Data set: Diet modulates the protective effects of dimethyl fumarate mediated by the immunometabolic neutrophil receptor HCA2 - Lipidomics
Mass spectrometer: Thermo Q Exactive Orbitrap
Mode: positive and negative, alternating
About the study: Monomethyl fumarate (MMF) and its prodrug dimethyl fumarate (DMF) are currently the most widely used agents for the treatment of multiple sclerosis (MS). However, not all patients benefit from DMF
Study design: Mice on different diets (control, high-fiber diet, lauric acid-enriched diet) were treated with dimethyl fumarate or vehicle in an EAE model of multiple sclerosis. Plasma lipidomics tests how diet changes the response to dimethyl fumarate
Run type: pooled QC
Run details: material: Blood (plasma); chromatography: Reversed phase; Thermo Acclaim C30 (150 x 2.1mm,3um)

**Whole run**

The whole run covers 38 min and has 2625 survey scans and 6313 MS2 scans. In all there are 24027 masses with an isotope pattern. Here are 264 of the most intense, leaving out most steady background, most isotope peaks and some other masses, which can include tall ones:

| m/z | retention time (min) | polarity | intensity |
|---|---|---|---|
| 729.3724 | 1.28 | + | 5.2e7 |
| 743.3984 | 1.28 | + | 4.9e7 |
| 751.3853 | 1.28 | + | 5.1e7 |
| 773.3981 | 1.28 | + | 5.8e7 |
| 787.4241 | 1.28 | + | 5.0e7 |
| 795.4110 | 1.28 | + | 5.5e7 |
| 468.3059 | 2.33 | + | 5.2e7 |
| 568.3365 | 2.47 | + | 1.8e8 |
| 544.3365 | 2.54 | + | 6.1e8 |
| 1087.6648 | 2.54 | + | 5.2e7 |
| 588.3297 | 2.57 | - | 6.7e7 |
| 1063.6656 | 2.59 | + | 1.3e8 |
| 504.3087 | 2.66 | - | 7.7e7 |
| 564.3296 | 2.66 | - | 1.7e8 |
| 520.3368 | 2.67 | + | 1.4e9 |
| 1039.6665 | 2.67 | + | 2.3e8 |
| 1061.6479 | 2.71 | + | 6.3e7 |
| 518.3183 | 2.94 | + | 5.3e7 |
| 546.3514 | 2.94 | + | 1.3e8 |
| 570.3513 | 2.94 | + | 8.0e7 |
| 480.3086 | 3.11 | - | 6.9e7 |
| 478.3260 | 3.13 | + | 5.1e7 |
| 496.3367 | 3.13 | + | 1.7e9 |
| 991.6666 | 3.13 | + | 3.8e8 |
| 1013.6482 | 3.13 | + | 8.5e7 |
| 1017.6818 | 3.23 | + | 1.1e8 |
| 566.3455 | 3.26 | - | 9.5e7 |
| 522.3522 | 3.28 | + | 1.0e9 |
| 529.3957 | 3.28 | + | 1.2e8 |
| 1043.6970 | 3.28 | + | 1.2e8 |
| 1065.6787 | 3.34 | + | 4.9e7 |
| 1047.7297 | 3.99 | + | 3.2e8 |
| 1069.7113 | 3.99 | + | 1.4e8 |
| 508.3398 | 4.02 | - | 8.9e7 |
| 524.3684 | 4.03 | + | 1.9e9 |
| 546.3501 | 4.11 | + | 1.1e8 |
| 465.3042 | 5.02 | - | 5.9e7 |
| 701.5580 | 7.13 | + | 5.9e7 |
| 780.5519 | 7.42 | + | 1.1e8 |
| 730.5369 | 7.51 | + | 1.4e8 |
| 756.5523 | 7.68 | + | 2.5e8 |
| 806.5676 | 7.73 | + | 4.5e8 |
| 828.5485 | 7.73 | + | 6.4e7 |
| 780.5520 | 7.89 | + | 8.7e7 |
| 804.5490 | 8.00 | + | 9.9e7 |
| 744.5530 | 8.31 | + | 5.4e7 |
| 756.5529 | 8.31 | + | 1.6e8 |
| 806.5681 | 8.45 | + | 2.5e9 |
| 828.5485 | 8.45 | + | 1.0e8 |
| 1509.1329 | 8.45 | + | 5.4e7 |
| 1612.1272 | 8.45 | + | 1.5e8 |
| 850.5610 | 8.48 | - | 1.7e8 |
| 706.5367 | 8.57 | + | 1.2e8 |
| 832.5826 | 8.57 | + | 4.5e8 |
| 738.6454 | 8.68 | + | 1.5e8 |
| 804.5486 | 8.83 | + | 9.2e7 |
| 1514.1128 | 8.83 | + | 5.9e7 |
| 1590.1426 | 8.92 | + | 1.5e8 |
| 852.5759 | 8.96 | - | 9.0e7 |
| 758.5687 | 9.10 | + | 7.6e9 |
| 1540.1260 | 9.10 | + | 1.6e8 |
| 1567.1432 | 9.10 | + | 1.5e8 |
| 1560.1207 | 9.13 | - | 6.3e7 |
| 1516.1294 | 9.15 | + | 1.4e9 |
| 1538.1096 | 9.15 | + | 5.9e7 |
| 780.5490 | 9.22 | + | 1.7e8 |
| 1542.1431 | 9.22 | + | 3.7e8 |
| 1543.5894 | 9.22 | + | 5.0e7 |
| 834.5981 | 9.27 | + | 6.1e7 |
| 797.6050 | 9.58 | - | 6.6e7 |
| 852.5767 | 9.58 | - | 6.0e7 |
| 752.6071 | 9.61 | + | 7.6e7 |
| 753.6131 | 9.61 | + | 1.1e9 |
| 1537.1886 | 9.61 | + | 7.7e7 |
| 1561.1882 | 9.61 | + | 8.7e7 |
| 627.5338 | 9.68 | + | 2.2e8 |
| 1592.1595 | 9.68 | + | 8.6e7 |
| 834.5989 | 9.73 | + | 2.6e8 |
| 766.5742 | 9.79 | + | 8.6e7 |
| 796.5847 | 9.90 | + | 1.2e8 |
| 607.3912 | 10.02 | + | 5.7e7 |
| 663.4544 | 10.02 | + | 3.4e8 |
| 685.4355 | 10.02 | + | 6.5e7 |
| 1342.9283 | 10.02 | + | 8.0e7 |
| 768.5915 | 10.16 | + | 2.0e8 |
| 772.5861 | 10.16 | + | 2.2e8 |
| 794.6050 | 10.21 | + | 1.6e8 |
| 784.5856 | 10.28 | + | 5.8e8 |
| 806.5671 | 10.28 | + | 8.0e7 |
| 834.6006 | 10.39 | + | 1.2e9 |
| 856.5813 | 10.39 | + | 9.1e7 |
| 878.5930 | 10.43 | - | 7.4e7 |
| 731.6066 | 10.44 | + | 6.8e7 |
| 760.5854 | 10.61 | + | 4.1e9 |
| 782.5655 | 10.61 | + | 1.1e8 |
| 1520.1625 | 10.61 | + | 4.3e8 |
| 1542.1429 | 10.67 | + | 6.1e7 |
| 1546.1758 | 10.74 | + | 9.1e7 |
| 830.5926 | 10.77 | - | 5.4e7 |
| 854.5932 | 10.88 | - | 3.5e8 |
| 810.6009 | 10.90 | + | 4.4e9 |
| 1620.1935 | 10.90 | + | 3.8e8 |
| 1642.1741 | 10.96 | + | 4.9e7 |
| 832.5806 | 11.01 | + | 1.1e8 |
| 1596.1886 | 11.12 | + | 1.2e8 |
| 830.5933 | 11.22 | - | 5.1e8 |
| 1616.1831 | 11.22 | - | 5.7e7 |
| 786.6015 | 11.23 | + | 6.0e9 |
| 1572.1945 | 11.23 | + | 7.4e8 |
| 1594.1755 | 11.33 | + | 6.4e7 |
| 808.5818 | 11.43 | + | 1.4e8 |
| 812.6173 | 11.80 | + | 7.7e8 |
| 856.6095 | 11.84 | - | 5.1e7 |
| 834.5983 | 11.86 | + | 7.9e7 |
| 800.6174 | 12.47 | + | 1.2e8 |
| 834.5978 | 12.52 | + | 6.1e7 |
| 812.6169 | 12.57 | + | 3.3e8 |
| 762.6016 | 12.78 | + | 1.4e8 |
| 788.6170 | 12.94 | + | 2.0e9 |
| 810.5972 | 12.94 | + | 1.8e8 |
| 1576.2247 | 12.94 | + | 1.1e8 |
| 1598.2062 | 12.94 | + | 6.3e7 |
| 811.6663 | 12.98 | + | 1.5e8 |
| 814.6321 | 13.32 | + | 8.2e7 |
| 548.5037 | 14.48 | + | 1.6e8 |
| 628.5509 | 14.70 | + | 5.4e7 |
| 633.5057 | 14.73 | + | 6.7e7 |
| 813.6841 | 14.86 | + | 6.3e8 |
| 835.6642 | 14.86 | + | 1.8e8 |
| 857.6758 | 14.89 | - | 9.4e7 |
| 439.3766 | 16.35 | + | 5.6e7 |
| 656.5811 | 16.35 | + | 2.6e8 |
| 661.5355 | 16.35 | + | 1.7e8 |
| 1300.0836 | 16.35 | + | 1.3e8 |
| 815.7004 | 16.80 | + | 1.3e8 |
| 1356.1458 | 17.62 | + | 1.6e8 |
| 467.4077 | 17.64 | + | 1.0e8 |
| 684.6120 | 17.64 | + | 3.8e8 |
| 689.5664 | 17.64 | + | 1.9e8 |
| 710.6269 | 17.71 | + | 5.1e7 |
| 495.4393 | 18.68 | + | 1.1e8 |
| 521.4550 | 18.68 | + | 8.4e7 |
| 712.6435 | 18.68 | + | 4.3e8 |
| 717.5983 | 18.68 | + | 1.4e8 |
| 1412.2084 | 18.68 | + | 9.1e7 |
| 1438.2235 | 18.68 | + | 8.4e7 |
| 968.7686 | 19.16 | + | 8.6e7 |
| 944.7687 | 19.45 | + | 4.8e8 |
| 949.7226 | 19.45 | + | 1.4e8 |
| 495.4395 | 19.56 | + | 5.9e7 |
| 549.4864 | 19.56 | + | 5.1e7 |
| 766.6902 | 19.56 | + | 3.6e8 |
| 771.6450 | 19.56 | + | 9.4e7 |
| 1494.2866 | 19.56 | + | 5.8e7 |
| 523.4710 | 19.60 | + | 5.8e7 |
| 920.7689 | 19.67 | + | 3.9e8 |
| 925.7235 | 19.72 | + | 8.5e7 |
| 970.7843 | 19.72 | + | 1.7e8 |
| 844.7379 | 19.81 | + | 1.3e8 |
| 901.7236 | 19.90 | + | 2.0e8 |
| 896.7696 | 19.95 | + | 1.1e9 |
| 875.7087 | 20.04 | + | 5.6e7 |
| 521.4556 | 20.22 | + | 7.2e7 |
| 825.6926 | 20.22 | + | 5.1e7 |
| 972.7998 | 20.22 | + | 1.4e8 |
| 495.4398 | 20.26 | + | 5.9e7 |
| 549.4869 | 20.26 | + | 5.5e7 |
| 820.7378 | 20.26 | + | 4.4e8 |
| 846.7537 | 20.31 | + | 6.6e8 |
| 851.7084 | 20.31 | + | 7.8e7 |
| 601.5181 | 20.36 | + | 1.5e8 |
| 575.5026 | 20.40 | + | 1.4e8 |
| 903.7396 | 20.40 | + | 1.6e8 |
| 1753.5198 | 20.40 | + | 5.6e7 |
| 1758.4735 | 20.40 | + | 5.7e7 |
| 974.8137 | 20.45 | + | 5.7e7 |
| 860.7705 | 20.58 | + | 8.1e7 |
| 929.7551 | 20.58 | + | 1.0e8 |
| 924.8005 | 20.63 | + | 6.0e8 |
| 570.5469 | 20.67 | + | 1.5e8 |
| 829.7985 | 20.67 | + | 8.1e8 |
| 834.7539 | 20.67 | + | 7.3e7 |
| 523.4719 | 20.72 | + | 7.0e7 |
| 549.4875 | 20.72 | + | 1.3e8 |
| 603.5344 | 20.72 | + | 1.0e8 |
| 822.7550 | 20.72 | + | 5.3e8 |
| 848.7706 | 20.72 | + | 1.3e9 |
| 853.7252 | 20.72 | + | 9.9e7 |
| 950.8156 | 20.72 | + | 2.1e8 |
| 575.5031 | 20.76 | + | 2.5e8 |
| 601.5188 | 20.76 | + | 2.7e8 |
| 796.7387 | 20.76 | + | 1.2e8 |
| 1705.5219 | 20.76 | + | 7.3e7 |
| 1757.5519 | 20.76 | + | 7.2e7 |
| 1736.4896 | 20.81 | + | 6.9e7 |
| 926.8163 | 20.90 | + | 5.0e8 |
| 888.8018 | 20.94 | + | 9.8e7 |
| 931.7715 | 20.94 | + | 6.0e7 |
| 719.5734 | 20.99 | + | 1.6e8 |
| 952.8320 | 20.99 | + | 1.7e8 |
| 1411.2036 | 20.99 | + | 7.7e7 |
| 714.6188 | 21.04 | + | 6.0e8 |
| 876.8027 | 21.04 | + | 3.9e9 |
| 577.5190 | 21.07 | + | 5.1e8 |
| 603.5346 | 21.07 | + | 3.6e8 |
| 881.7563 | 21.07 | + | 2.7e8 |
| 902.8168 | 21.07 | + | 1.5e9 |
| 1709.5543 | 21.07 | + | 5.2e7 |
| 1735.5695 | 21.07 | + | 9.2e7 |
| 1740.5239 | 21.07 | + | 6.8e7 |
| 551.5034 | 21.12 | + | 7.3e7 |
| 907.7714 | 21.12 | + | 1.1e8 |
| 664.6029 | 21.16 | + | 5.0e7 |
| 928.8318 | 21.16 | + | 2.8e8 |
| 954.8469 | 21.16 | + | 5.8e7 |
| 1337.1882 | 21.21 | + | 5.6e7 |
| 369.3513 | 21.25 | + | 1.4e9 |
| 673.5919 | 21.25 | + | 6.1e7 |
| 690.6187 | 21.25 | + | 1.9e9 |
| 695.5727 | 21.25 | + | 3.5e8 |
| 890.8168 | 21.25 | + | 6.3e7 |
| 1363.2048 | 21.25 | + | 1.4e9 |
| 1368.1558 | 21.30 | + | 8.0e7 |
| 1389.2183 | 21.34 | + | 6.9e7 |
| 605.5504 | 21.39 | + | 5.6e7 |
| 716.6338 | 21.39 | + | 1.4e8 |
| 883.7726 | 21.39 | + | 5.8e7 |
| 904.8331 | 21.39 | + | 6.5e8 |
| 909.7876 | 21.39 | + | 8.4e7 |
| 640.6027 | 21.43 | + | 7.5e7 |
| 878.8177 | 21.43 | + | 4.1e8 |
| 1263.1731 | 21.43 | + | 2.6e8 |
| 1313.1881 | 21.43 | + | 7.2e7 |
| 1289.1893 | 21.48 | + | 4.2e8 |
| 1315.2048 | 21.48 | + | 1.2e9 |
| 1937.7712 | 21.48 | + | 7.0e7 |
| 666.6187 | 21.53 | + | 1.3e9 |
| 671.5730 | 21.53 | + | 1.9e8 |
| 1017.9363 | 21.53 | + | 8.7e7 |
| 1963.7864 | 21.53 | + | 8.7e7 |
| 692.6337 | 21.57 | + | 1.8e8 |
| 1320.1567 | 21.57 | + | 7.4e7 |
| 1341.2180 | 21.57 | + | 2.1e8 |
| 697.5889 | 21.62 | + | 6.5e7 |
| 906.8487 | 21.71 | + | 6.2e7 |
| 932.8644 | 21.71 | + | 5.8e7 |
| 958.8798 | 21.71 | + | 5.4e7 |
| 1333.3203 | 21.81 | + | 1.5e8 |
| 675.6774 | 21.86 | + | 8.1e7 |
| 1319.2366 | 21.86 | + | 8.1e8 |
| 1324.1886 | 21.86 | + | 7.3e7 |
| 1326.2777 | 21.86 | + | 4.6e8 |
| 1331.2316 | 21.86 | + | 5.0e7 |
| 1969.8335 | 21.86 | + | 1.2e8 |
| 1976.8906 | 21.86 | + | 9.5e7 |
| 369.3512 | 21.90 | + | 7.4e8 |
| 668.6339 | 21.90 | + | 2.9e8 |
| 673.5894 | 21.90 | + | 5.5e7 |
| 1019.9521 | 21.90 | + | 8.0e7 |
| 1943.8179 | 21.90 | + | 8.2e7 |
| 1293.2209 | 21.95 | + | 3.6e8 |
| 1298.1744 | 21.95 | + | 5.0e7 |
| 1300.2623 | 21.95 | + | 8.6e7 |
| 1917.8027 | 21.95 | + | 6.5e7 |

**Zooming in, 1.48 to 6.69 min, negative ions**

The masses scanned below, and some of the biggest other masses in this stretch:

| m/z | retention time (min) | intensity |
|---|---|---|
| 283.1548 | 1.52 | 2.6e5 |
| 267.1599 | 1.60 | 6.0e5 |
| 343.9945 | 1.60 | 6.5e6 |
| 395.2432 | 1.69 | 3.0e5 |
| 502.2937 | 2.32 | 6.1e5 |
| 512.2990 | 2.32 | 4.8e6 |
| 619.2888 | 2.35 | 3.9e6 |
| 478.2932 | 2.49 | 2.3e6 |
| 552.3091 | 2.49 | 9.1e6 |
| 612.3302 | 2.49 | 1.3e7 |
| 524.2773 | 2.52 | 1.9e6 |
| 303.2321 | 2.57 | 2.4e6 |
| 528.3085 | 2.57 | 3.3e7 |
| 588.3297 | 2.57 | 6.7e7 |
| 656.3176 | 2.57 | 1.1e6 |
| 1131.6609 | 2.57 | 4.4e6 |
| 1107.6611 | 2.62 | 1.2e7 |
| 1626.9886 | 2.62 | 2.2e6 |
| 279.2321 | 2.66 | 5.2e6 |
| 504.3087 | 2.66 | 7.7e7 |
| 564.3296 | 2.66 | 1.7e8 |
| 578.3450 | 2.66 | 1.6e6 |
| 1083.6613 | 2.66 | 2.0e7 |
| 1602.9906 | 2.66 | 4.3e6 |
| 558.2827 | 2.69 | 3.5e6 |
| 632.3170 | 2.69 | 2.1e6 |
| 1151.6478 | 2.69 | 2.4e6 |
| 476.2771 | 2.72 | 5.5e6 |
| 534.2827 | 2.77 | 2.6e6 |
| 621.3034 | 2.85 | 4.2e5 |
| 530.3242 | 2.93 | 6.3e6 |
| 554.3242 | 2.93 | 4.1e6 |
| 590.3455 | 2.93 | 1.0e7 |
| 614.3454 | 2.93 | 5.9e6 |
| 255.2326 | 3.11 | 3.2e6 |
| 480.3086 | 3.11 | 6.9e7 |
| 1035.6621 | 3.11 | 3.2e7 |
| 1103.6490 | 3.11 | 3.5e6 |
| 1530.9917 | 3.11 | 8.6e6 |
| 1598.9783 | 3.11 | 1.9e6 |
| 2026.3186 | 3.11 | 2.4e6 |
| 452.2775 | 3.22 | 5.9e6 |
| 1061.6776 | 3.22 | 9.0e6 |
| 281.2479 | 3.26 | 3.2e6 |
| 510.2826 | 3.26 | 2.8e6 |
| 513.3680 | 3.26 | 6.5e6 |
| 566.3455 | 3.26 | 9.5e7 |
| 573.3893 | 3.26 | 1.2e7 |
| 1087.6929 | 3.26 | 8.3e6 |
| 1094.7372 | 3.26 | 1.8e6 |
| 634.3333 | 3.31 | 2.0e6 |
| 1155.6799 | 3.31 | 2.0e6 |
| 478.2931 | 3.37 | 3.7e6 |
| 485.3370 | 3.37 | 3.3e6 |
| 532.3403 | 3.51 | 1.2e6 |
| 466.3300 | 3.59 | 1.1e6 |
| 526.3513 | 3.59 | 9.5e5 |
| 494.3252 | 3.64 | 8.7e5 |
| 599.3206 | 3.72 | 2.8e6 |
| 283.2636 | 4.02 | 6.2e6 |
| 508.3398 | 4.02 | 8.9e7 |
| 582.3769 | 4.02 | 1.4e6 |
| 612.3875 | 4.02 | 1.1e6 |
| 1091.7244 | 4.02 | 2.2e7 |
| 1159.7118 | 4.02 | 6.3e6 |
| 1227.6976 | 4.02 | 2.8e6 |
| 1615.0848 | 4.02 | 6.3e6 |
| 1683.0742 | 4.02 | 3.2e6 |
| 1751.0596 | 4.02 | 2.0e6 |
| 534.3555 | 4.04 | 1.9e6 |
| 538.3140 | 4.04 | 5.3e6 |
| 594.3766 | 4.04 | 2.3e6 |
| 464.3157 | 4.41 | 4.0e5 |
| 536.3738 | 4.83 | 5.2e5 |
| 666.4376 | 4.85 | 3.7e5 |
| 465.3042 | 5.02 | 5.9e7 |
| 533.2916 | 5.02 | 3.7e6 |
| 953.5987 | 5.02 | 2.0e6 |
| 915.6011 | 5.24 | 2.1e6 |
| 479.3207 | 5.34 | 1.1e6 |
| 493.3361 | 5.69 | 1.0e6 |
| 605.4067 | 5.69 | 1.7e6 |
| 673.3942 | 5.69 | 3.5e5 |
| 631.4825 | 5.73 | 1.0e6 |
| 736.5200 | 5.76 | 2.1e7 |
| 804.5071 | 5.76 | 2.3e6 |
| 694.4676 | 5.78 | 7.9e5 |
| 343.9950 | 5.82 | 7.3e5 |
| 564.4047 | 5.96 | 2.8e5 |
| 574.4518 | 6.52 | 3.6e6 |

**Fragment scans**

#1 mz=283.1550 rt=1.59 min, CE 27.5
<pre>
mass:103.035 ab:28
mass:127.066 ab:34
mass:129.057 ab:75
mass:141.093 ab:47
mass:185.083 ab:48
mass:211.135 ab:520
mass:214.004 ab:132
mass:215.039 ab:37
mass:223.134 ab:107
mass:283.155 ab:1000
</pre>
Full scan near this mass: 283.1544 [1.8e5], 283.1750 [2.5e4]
Ion formula C15H23O5-; adduct and structure open. (p = 1.00).
Peak assignments:
129.057 C6H9O3-
141.093 C8H13O2-
185.083 C9H13O4-
211.135 C12H19O3-
223.134 C13H19O3-
283.155 precursor

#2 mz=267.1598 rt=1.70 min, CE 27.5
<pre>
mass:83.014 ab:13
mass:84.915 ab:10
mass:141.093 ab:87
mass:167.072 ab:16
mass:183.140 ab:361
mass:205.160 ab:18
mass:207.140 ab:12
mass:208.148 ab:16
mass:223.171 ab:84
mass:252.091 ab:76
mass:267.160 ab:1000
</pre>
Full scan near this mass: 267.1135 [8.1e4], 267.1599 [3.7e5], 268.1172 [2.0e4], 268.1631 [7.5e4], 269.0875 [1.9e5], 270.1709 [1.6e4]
Ion C15H23O4-, likely [M-H]- of C15H24O4; structure open. (p = 0.95).
Peak assignments:
141.093 C8H13O2-
167.072 C9H11O3-
183.140 C11H19O2-
205.160 C14H21O-
223.171 C14H23O2-
267.160 precursor

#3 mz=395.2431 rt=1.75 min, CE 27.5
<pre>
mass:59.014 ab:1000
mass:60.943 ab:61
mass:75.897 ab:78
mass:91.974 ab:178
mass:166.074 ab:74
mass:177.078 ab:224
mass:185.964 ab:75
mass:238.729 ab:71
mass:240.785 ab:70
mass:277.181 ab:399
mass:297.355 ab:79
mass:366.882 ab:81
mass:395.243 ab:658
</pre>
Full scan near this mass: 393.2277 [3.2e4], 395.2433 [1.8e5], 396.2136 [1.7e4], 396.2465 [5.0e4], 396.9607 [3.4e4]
Ion formula C22H35O6-; adduct and structure open. (p = 0.99).
Peak assignments:
59.014 C2H3O2-
177.078 C7H13O5-
277.181 C17H25O3-
395.243 precursor

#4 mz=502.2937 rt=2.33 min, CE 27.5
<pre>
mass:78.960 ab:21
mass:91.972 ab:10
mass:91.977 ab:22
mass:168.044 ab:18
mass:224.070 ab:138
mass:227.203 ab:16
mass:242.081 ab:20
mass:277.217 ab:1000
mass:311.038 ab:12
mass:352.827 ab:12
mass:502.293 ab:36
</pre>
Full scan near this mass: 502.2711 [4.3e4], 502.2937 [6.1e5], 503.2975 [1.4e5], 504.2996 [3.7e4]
Ion C25H45NO7P-, likely [M-H]- of C25H46NO7P; structure open. (p = 0.98).
Chance of each structure for C25H46NO7P [M-H]-:
CCC=CCC=CCC=CCCCCCCCC(=O)OCC(O)COP(=O)(O)OCCN(C)C 43%
not listed 57%
Peak assignments:
224.070 C7H15NO5P-
277.217 C18H29O2-
502.293 precursor

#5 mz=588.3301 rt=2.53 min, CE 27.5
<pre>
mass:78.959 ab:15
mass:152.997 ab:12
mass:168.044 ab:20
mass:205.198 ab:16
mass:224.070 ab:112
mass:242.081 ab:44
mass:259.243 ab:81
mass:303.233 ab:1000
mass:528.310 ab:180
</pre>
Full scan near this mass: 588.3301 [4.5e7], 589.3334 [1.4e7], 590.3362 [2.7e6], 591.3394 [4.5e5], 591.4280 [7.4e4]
LPC 20:4, C28H50NO7P, [M+HCOO]-; lysophosphatidylcholine by its class-specific fragments.
Peak assignments:
224.070 C7H15NO5P-
242.081 C7H17NO6P-
259.243 C19H31-
303.233 C20H31O2-
528.310 C27H47NO7P-

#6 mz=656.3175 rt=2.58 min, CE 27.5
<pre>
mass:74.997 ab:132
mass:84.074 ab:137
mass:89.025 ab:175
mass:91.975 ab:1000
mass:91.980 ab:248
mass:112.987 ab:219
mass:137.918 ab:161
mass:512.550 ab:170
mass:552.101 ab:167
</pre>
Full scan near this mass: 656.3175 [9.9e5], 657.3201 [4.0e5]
Comes out with scan 5, and together they fit one molecule, C28H50NO7P, as [M+HCOO]- there and [M+HCOO+HCOONa]- here. That would make the ion C30H52NNaO11P-.
Peak assignments:
89.025 C3H5O3-

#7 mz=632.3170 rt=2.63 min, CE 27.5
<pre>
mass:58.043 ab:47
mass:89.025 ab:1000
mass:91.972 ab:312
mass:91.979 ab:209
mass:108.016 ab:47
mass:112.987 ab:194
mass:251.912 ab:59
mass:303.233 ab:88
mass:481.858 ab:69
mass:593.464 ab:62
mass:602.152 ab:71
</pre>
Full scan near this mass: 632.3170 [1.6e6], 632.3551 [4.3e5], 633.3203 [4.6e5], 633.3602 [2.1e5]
Ion formula C28H52NNaO11P-; adduct and structure open. Another ion of the same compound would help confirm this. (p = 0.96).
Peak assignments:
89.025 C3H5O3-

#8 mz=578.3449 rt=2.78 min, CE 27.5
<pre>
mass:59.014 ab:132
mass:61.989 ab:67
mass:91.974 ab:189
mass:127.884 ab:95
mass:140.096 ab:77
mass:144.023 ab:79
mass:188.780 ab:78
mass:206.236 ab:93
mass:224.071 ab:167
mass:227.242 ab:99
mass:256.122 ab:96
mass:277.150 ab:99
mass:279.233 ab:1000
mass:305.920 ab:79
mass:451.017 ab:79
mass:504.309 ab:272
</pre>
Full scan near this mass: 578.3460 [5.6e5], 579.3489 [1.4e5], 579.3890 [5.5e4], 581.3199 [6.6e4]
Likely the lipid LPC 18:2 (C26H50NO7P, [M+CH3COO]-). This scan alone may not settle the call. (p = 0.82).
Peak assignments:
59.014 C2H3O2-
279.233 C18H31O2-
504.309 C25H47NO7P-

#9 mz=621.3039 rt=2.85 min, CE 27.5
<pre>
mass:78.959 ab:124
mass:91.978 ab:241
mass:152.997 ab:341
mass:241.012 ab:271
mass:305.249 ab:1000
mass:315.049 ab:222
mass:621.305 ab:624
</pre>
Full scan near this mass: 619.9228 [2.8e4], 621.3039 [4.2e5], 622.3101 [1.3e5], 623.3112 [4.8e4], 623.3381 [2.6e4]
Fragments are those of a lysophosphatidylinositol. Mass fits LPI 20:3, C29H51O12P, as [M-H]-. The chain is known only by its carbons and double bonds.
Peak assignments:
78.959 O3P-
152.997 C3H6O5P-
241.012 C6H10O8P-
305.249 C20H33O2-
621.305 precursor

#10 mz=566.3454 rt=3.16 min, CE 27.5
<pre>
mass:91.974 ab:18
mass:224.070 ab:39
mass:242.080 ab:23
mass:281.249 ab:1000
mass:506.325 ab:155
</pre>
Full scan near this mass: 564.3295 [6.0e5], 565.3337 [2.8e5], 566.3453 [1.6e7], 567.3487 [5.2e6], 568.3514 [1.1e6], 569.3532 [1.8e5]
[M+HCOO]- of LPC 18:1, C26H52NO7P (rule-based lipid annotation). The chain is known only by its carbons and double bonds.
Peak assignments:
281.249 C18H33O2-
506.325 C25H49NO7P-

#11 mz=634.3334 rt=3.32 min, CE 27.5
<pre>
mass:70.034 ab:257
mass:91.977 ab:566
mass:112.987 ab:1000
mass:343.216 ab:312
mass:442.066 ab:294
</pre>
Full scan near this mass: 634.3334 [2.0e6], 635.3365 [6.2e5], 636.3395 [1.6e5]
Elutes with scan 10, and the two masses fit one molecule, C26H52NO7P, as [M+HCOO]- there and [M+HCOO+HCOONa]- here. The ion is then C28H54NNaO11P-.

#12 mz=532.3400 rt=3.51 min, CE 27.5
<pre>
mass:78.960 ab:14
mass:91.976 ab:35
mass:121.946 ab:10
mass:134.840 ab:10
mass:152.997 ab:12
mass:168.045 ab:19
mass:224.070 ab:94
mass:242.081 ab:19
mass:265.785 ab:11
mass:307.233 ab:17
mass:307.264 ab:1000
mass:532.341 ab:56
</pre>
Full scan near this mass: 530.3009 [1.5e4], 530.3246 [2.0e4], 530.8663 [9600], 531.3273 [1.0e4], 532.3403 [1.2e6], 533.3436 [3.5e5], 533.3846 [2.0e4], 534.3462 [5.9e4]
Tentative composition C27H51NO7P-. (p = 0.84). Class: Glycerophospholipids.
Peak assignments:
224.070 C7H15NO5P-
307.264 C20H35O2-
532.341 precursor

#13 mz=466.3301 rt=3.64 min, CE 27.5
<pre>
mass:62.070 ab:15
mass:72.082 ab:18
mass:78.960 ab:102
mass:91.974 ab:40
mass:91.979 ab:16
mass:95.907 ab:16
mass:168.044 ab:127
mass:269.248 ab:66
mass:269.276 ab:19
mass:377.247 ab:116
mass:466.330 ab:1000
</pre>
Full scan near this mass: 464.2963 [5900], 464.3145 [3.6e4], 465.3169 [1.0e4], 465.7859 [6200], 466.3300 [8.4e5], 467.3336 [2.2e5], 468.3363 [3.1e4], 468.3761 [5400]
Ion C23H49NO6P-, likely [M-H]- of C23H50NO6P; structure open. (p = 0.93).
Peak assignments:
72.082 C4H10N-
78.960 O3P-
168.044 C4H11NO4P-
269.248 C17H33O2-
377.247 C19H38O5P-
466.330 precursor

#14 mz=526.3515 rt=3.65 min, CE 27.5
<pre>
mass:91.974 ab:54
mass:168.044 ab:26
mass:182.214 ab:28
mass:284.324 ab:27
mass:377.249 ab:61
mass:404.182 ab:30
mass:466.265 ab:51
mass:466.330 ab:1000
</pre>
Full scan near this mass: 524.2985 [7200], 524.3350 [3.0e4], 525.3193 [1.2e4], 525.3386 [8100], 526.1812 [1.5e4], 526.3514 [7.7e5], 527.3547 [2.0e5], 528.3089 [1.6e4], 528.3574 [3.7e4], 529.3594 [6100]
Ion C25H53NO8P-, likely [M+HCOO]- of C24H52NO6P; structure open. (p = 0.97). Class: Glycerophospholipids.
Peak assignments:
377.249 C19H38O5P-
466.330 C23H49NO6P-

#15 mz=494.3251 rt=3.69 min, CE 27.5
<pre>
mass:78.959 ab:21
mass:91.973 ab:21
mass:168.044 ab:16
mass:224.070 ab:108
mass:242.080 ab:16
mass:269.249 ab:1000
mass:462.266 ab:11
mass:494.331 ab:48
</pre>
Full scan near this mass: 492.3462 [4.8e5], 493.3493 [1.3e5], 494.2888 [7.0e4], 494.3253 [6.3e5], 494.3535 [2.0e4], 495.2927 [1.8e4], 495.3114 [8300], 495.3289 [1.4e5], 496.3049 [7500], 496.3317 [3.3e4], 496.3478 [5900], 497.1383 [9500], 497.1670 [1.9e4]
Ion C24H49NO7P-, likely [M-H]- of C24H50NO7P; structure open. (p = 0.91). Class: Glycerophospholipids.
Peak assignments:
224.070 C7H15NO5P-
269.249 C17H33O2-
494.331 precursor

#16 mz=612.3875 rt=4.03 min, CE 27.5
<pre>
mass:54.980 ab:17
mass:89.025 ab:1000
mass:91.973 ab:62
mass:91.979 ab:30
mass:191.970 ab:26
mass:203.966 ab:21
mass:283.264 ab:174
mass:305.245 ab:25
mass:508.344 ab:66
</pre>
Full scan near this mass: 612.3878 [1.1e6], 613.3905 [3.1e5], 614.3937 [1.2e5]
Ion formula C29H59NO10P-; adduct and structure open. Another ion of the same compound would help confirm this. (p = 0.90).
Peak assignments:
89.025 C3H5O3-
283.264 C18H35O2-
508.344 C25H51NO7P-

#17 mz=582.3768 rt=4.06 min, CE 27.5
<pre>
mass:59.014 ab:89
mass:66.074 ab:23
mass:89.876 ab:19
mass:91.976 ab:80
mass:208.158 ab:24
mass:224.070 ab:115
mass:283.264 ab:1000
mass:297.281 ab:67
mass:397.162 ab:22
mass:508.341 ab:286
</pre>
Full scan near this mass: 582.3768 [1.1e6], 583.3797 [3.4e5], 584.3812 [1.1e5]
Ion formula C28H57NO9P-; adduct and structure open. (p = 1.00).
Peak assignments:
59.014 C2H3O2-
224.070 C7H15NO5P-
283.264 C18H35O2-
297.281 C19H37O2-
508.341 C25H51NO7P-

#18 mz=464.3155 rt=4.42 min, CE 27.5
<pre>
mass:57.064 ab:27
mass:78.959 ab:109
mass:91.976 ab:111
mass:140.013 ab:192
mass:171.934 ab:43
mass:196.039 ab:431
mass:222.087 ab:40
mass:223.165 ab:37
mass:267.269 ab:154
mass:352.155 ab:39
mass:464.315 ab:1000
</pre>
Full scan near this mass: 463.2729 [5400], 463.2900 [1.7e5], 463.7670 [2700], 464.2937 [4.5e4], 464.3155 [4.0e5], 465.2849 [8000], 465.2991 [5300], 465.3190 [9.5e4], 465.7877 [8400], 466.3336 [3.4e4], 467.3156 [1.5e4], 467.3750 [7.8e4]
Ion formula C23H47NO6P-; adduct and structure open. (p = 1.00).
Peak assignments:
78.959 O3P-
140.013 C2H7NO4P-
196.039 C5H11NO5P-
267.269 C18H35O-
464.315 precursor

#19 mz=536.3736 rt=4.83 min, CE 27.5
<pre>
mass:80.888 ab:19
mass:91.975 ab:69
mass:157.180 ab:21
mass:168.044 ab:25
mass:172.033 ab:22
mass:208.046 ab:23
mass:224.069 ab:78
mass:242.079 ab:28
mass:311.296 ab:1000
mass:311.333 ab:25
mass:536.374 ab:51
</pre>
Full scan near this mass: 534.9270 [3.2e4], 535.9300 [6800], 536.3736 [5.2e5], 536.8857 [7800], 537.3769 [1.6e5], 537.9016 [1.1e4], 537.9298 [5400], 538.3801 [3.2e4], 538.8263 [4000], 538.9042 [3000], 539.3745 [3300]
Ion C27H55NO7P-, likely [M-H]- of C27H56NO7P; structure open. (p = 0.96).
Chance of each structure:
CCCCCCCCCCCCCCCCCCCC(=O)OCC(O)COP(=O)(O)OCCN(C)C as [M-H]- 48%
CCCCCCCCCCCCCCCCCCOC(=O)CC(O)COP(=O)(O)OCC[N+](C)(C)C as [M-H]- 4%
not listed 48%
Peak assignments:
224.069 C7H15NO5P-
311.296 C20H39O2-
536.374 precursor

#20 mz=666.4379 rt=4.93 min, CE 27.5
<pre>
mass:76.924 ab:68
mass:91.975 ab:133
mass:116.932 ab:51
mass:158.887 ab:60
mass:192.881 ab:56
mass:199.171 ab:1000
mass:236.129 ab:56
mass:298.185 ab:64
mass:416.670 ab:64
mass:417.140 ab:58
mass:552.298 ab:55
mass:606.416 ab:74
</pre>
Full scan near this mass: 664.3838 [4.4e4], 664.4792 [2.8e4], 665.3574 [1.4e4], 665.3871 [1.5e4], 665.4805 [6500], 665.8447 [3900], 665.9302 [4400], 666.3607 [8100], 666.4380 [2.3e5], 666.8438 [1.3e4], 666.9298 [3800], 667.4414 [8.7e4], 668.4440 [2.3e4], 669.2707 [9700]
[M+HCOO]- of PC 12:0_12:0, C32H64NO8P (rule-based lipid annotation).
Peak assignments:
199.171 C12H23O2-
236.129 C13H18NO3-
552.298 C25H47NO10P-
606.416 C31H61NO8P-

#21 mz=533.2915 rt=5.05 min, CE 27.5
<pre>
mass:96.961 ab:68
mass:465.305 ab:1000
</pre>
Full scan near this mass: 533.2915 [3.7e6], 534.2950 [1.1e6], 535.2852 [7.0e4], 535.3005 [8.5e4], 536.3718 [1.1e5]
[M-H+HCOONa]- of C27H46O4S; probably cholesterol sulfate, CC(C)CCCC(C)C1CCC2C3CC=C4CC(OS(=O)(=O)O)CCC4(C)C3CCC12C or a near isomer. (p = 0.73). Class: Steroids and steroid derivatives. Another ion of the same compound would help confirm this.
Peak assignments:
96.961 HO4S-

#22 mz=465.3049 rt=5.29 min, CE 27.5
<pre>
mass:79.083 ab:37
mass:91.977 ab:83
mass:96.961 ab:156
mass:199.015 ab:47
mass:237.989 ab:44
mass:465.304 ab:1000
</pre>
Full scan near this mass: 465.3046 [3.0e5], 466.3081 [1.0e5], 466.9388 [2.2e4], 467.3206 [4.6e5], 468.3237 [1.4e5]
This mass peaks at the same time as that of scan 21, and together they fit one molecule, C27H46O4S, as [M-H+HCOONa]- there and [M-H]- here. [M-H]- of C27H46O4S; probably cholesterol sulfate, CC(C)CCCC(C)C1CCC2C3CC=C4CC(OS(=O)(=O)O)CCC4(C)C3CCC12C or a near isomer.

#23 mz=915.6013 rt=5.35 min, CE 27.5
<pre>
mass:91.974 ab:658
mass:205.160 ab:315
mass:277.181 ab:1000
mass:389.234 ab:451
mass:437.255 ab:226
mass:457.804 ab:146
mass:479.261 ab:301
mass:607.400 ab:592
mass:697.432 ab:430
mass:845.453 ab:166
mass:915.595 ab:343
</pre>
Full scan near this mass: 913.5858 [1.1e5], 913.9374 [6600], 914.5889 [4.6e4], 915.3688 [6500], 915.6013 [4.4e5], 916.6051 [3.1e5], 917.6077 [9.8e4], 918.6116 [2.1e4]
[M-H]- of C56H84O10; a weak lead is CC(C)(C)c1cc(CCC(=O)OCC(CO)(COC(=O)CCc2cc(C(C)(C)C)c(O)c(C(C)(C)C)c2)COC(=O)CCc2cc(C(C)(C)C)c(O)c(C(C)(C)C)c2)cc(C(C)(C)C)c1O or something close to it. (p = 0.52).
Chance of each structure for C56H84O10 [M-H]-:
CC(C)(C)c1cc(CCC(=O)OCC(CO)(COC(=O)CCc2cc(C(C)(C)C)c(O)c(C(C)(C)C)c2)COC(=O)CCc2cc(C(C)(C)C)c(O)c(C(C)(C)C)c2)cc(C(C)(C)C)c1O 42%
not listed 58%
Peak assignments:
205.160 C14H21O-
277.181 C17H25O3-
389.234 C23H33O5-
437.255 C24H37O7-
479.261 C33H35O3-
607.400 C38H55O6-
697.432 C41H61O9-
915.595 precursor

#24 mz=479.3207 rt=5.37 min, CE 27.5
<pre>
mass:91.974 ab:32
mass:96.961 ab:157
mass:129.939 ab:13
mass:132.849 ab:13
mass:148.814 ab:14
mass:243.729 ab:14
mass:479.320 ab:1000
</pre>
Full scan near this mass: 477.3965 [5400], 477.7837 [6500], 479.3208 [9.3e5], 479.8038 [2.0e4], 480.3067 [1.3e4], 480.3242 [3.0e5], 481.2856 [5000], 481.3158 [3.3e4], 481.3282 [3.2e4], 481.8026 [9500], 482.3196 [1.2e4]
[M-H]- of C28H48O4S; probably CC(C)C(C)CCC(C)C1CCC2C3CC=C4CC(OS(=O)(=O)O)CCC4(C)C3CCC12C or a near isomer. (p = 0.72).
Chance of each structure for C28H48O4S [M-H]-:
CC(C)C(C)CCC(C)C1CCC2C3CC=C4CC(OS(=O)(=O)O)CCC4(C)C3CCC12C 16%
CC1CCC2(C)C(=CCC3C2CCC2(C)C(C(C)CCC(OS(=O)(=O)O)C(C)C)CCC32)C1 6%
CC(C)CCCC(C)C1CCC2C1(C)CCC1C3(C)CCC(OS(=O)(=O)O)CC3=CCC12C 6%
C=C(CCC(C)C1CCC2C3CCC4CC(OS(=O)(=O)O)CCC4(C)C3CCC12C)C(C)C 5%
not listed 67%
Peak assignments:
96.961 HO4S-
479.320 precursor

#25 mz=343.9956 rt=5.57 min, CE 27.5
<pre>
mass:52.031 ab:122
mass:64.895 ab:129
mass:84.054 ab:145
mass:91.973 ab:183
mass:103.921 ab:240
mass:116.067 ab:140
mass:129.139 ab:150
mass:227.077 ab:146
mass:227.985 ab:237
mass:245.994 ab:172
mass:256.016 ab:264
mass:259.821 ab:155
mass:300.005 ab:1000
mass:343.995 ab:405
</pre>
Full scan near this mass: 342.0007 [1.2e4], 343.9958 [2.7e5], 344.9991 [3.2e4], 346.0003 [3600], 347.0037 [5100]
Ranked ion formulas (unconfirmed): C13H15BrNO3S-, score 0.10. Neutral losses: CO2 to 300.005.

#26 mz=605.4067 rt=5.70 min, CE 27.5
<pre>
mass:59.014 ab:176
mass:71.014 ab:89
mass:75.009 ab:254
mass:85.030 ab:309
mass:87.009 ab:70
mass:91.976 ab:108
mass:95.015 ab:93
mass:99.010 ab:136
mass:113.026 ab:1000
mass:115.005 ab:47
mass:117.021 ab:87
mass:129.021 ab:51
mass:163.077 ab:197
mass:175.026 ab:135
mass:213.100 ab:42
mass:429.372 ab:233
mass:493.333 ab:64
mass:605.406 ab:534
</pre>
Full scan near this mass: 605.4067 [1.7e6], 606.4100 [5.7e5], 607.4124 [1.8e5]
Ion C35H57O8-, likely [M-H]- of C35H58O8; structure open. (p = 0.98).
Chance of each structure for C35H58O8 [M-H]-:
Cc1c(C)c2c(c(C)c1OC1OC(C(=O)O)C(O)C(O)C1O)CCC(C)(CCCC(C)CCCC(C)CCCC(C)C)O2 (in silico) 19%
not listed 81%
Peak assignments:
59.014 C2H3O2-
71.014 C3H3O2-
75.009 C2H3O3-
85.030 C4H5O2-
87.009 C3H3O3-
95.015 C5H3O2-
99.010 C4H3O3-
113.026 C5H5O3-
129.021 C5H5O4-
163.077 C10H11O2-
175.026 C6H7O6-
213.100 C7H17O7-
493.333 C32H45O4-
605.406 precursor

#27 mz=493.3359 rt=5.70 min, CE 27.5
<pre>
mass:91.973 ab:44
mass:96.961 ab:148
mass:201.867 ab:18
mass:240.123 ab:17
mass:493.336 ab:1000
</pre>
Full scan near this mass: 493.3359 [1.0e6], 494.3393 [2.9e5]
[M-H]- of C29H50O4S; probably beta-Sitosteryl sulfate, CCC(CCC(C)C1CCC2C3CC=C4CC(OS(=O)(=O)O)CCC4(C)C3CCC12C)C(C)C or a near isomer. (p = 0.78).
Chance of each structure for C29H50O4S [M-H]-:
beta-Sitosteryl sulfate, CCC(CCC(C)C1CCC2C3CC=C4CC(OS(=O)(=O)O)CCC4(C)C3CCC12C)C(C)C 35%
CCC(CCC(C)C1CCC2C3=CCC4CC(OS(=O)(=O)O)CCC4(C)C3CCC21C)C(C)C 14%
CC(C)CCCC(C)C1CCC2(C)C3CC=C4CC(OS(=O)(=O)O)CCC4(C)C3(C)CCC12C 8%
CCC(CCC(C)C1CCC2C3C=CC4CC(OS(=O)(=O)O)CCC4(C)C3CCC12C)C(C)C 5%
not listed 38%
Peak assignments:
96.961 HO4S-
493.336 precursor

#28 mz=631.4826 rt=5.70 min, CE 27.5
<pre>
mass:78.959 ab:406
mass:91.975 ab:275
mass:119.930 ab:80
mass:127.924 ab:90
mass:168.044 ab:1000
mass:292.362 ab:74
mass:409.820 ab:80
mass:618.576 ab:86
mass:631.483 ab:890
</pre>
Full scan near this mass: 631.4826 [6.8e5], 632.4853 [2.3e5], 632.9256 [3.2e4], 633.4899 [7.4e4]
[M-H]- of SM 29:1;O2, C34H69N2O6P. (p = 0.92).
Peak assignments:
78.959 O3P-
168.044 C4H11NO4P-
631.483 precursor

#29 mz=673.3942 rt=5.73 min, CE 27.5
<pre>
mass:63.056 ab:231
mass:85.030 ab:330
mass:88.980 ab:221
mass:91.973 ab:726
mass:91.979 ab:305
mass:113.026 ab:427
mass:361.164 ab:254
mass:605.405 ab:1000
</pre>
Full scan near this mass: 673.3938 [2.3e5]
Elutes with scan 26, and the two masses fit one molecule, C35H58O8, as [M-H]- there and [M-H+HCOONa]- here. So this ion is probably C36H58NaO10-.
Peak assignments:
85.030 C4H5O2-
113.026 C5H5O3-

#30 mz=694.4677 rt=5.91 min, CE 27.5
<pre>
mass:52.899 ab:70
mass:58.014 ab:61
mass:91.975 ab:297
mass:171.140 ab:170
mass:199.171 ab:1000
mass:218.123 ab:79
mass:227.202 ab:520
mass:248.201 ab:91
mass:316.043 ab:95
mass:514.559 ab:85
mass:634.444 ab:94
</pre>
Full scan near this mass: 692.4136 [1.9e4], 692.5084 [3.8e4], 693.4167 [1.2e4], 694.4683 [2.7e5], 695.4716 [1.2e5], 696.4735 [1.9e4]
[M+HCOO]- of PC 12:0_14:0, C34H68NO8P (rule-based lipid annotation).
Peak assignments:
171.140 C10H19O2-
199.171 C12H23O2-
227.202 C14H27O2-
634.444 C33H65NO8P-

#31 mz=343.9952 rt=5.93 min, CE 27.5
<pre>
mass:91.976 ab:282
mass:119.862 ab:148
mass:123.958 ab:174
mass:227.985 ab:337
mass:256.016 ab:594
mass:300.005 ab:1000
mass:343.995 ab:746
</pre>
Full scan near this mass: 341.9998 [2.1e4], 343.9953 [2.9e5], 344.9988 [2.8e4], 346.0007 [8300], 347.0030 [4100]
Ranked ion formulas (unconfirmed): C8H12NO10P2-, score 0.53; C7H11N3O9PS-, score 0.25. Top candidate: [M-H]- of C8H13NO10P2. Assuming C8H12NO10P2-: fragment formulas: 300.005 C7H12NO8P2-, 256.016 C6H12NO6P2-, 227.985 C4H8NO6P2-. Neutral losses: CO2 to 300.005.

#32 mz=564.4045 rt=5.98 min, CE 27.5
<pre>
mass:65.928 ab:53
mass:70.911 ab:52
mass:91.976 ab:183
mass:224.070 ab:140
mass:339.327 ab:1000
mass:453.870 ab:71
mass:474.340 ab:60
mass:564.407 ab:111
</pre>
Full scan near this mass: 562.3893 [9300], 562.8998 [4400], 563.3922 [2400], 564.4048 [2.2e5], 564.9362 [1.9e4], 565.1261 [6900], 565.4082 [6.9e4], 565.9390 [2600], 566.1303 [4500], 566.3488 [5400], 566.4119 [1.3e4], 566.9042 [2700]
Ranked ion formulas (unconfirmed): C29H59NO7P-, score 0.72. Assuming C29H59NO7P-: peaks explained: 474.340 C25H49NO5P-, 339.327 C22H43O2-, 224.070 C7H15NO5P-.

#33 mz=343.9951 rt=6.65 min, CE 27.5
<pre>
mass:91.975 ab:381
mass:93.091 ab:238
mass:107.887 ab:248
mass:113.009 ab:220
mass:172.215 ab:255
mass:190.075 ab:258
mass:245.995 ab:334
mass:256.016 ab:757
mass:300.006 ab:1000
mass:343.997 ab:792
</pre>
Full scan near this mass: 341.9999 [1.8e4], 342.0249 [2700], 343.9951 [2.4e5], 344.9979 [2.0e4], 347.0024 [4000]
Tentative composition C14H6ClF3NO4-. (p = 0.56).
Chance of each structure for C14H7ClF3NO4 [M-H]-:
C=C(C#CC1(C(F)(F)F)OC(=O)Nc2ccc(Cl)cc21)C(=O)O (in silico) 11%
not listed 89%
Peak assignments:
256.016 C12H6ClF3N-
300.006 C13H6ClF3NO2-
343.997 precursor

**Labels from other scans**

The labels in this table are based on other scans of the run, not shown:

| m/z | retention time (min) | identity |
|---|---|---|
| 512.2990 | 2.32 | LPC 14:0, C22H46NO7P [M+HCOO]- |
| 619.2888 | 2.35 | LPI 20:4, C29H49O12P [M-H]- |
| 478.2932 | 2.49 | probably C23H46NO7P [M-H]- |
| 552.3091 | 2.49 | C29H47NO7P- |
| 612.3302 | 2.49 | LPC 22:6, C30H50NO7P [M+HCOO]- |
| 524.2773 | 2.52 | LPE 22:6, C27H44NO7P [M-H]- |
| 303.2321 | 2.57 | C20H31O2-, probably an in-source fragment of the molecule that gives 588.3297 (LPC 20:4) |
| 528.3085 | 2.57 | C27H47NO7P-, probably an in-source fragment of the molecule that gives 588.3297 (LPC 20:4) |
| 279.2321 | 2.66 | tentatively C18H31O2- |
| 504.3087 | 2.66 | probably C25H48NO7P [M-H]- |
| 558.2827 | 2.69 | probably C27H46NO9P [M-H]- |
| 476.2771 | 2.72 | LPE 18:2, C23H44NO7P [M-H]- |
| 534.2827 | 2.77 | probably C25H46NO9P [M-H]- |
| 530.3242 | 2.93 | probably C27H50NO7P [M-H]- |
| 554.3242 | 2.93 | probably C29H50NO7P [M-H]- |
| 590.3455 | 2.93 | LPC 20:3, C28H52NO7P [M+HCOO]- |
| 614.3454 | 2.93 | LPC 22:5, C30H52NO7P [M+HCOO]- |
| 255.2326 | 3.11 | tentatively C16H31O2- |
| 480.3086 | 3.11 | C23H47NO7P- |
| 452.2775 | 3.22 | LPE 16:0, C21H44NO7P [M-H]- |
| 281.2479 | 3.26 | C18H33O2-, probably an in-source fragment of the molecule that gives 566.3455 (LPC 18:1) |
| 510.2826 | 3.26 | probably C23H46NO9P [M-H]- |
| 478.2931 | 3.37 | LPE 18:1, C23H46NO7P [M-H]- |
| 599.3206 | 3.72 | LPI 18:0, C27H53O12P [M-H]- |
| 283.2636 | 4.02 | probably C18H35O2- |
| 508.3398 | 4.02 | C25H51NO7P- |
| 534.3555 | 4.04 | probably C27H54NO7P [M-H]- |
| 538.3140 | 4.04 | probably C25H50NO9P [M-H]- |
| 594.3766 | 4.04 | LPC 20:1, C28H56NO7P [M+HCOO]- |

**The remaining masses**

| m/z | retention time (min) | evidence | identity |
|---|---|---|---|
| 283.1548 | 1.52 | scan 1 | C15H23O5- |
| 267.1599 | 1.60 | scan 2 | probably C15H24O4 [M-H]- |
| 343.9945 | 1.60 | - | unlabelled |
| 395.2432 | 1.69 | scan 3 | C22H35O6- |
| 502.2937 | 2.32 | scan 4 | probably C25H46NO7P [M-H]- |
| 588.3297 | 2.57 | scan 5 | LPC 20:4, C28H50NO7P [M+HCOO]- |
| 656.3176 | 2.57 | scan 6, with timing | probably [M+HCOO+HCOONa]- of the molecule that gives 588.3297 (LPC 20:4) |
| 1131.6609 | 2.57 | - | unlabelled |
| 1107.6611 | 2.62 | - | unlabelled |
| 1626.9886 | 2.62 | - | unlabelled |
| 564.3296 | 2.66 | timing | probably [M+HCOO]- of the molecule that gives 578.3450 (likely LPC 18:2) |
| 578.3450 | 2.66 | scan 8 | likely LPC 18:2, C26H50NO7P [M+CH3COO]- |
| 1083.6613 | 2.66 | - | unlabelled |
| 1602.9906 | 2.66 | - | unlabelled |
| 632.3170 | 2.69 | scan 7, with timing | probably C28H52NNaO11P-, though it may just be [M+CF3COO]- of the molecule that gives 578.3450 (likely LPC 18:2) |
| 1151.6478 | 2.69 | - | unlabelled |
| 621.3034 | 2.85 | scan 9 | LPI 20:3, C29H51O12P [M-H]- |
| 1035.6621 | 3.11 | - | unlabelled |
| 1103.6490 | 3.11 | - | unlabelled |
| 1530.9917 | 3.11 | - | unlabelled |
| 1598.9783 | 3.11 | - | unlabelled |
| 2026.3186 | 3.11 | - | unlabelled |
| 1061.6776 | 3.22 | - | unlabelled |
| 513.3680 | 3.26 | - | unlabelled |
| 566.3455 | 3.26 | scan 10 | LPC 18:1, C26H52NO7P [M+HCOO]- |
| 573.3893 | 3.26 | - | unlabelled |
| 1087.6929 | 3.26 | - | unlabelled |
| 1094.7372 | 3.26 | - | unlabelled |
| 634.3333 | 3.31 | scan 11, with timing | probably [M+HCOO+HCOONa]- of the molecule that gives 566.3455 (LPC 18:1) |
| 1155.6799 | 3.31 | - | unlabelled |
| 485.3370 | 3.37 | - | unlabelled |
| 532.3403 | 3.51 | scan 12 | tentatively C27H51NO7P- |
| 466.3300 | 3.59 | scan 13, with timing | C23H49NO6P-, probably an in-source fragment of the molecule that gives 526.3513 (C24H52NO6P) |
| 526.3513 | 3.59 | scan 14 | probably C24H52NO6P [M+HCOO]- |
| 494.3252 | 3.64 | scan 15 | probably C24H50NO7P [M-H]- |
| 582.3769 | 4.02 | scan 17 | C28H57NO9P- |
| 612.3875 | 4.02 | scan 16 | probably C29H59NO10P- |
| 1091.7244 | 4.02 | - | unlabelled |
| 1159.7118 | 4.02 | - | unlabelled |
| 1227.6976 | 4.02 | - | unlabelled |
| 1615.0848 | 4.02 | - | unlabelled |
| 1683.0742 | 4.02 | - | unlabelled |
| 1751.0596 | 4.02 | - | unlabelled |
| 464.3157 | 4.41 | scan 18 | C23H47NO6P- |
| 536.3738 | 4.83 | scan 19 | probably C27H56NO7P [M-H]- |
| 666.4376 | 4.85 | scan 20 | PC 12:0_12:0, C32H64NO8P [M+HCOO]- |
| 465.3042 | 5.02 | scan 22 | likely cholesterol sulfate or an isomer, C27H46O4S [M-H]- |
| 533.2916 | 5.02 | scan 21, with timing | probably [M-H+HCOONa]- of the molecule that gives 465.3042 (likely cholesterol sulfate or an isomer) |
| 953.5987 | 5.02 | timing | probably [2M+Na-2H]- of the molecule that gives 465.3042 (likely cholesterol sulfate or an isomer) |
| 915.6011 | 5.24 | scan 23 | tentatively CC(C)(C)c1cc(CCC(=O)OCC(CO)(COC(=O)CCc2cc(C(C)(C)C)c(O)c(C(C)(C)C)c2)COC(=O)CCc2cc(C(C)(C)C)c(O)c(C(C)(C)C)c2)cc(C(C)(C)C)c1O or an isomer, C56H84O10 [M-H]-, usually a lab contaminant |
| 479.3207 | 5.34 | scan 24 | likely CC(C)C(C)CCC(C)C1CCC2C3CC=C4CC(OS(=O)(=O)O)CCC4(C)C3CCC12C or an isomer, C28H48O4S [M-H]- |
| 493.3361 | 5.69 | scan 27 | likely beta-Sitosteryl sulfate or an isomer, C29H50O4S [M-H]- |
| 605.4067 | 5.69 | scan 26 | probably C35H58O8 [M-H]- |
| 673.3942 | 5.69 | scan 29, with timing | probably [M-H+HCOONa]- of the molecule that gives 605.4067 (C35H58O8) |
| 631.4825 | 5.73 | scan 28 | SM 29:1;O2, C34H69N2O6P [M-H]- |
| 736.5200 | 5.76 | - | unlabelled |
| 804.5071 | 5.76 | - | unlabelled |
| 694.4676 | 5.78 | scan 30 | PC 12:0_14:0, C34H68NO8P [M+HCOO]- |
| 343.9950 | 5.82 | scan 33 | tentatively C14H6ClF3NO4- |
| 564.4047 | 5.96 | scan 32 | unlabelled |
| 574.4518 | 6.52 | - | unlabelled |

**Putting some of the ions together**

- At 2.57 min, 4 masses probably come from one molecule, LPC 20:4 (C28H50NO7P): 588.3297 [M+HCOO]-, 656.3176 [M+HCOO+HCOONa]-, 303.2321 fragment and 528.3085 fragment.
- At 2.66 min, 2 masses probably come from one molecule, likely LPC 18:2 (C26H50NO7P): 578.3450 [M+CH3COO]- and 564.3296 [M+HCOO]-.
- At 3.26 min, 3 masses probably come from one molecule, LPC 18:1 (C26H52NO7P): 566.3455 [M+HCOO]-, 634.3333 [M+HCOO+HCOONa]- and 281.2479 fragment.
- At 3.59 min, 2 masses probably come from one molecule, C24H52NO6P: 526.3513 [M+HCOO]- and 466.3300 fragment.
- At 5.02 min, 3 masses probably come from one molecule, likely cholesterol sulfate or an isomer (C27H46O4S): 465.3042 [M-H]-, 533.2916 [M-H+HCOONa]- and 953.5987 [2M+Na-2H]-.
- At 5.69 min, 2 masses probably come from one molecule, C35H58O8: 605.4067 [M-H]- and 673.3942 [M-H+HCOONa]-.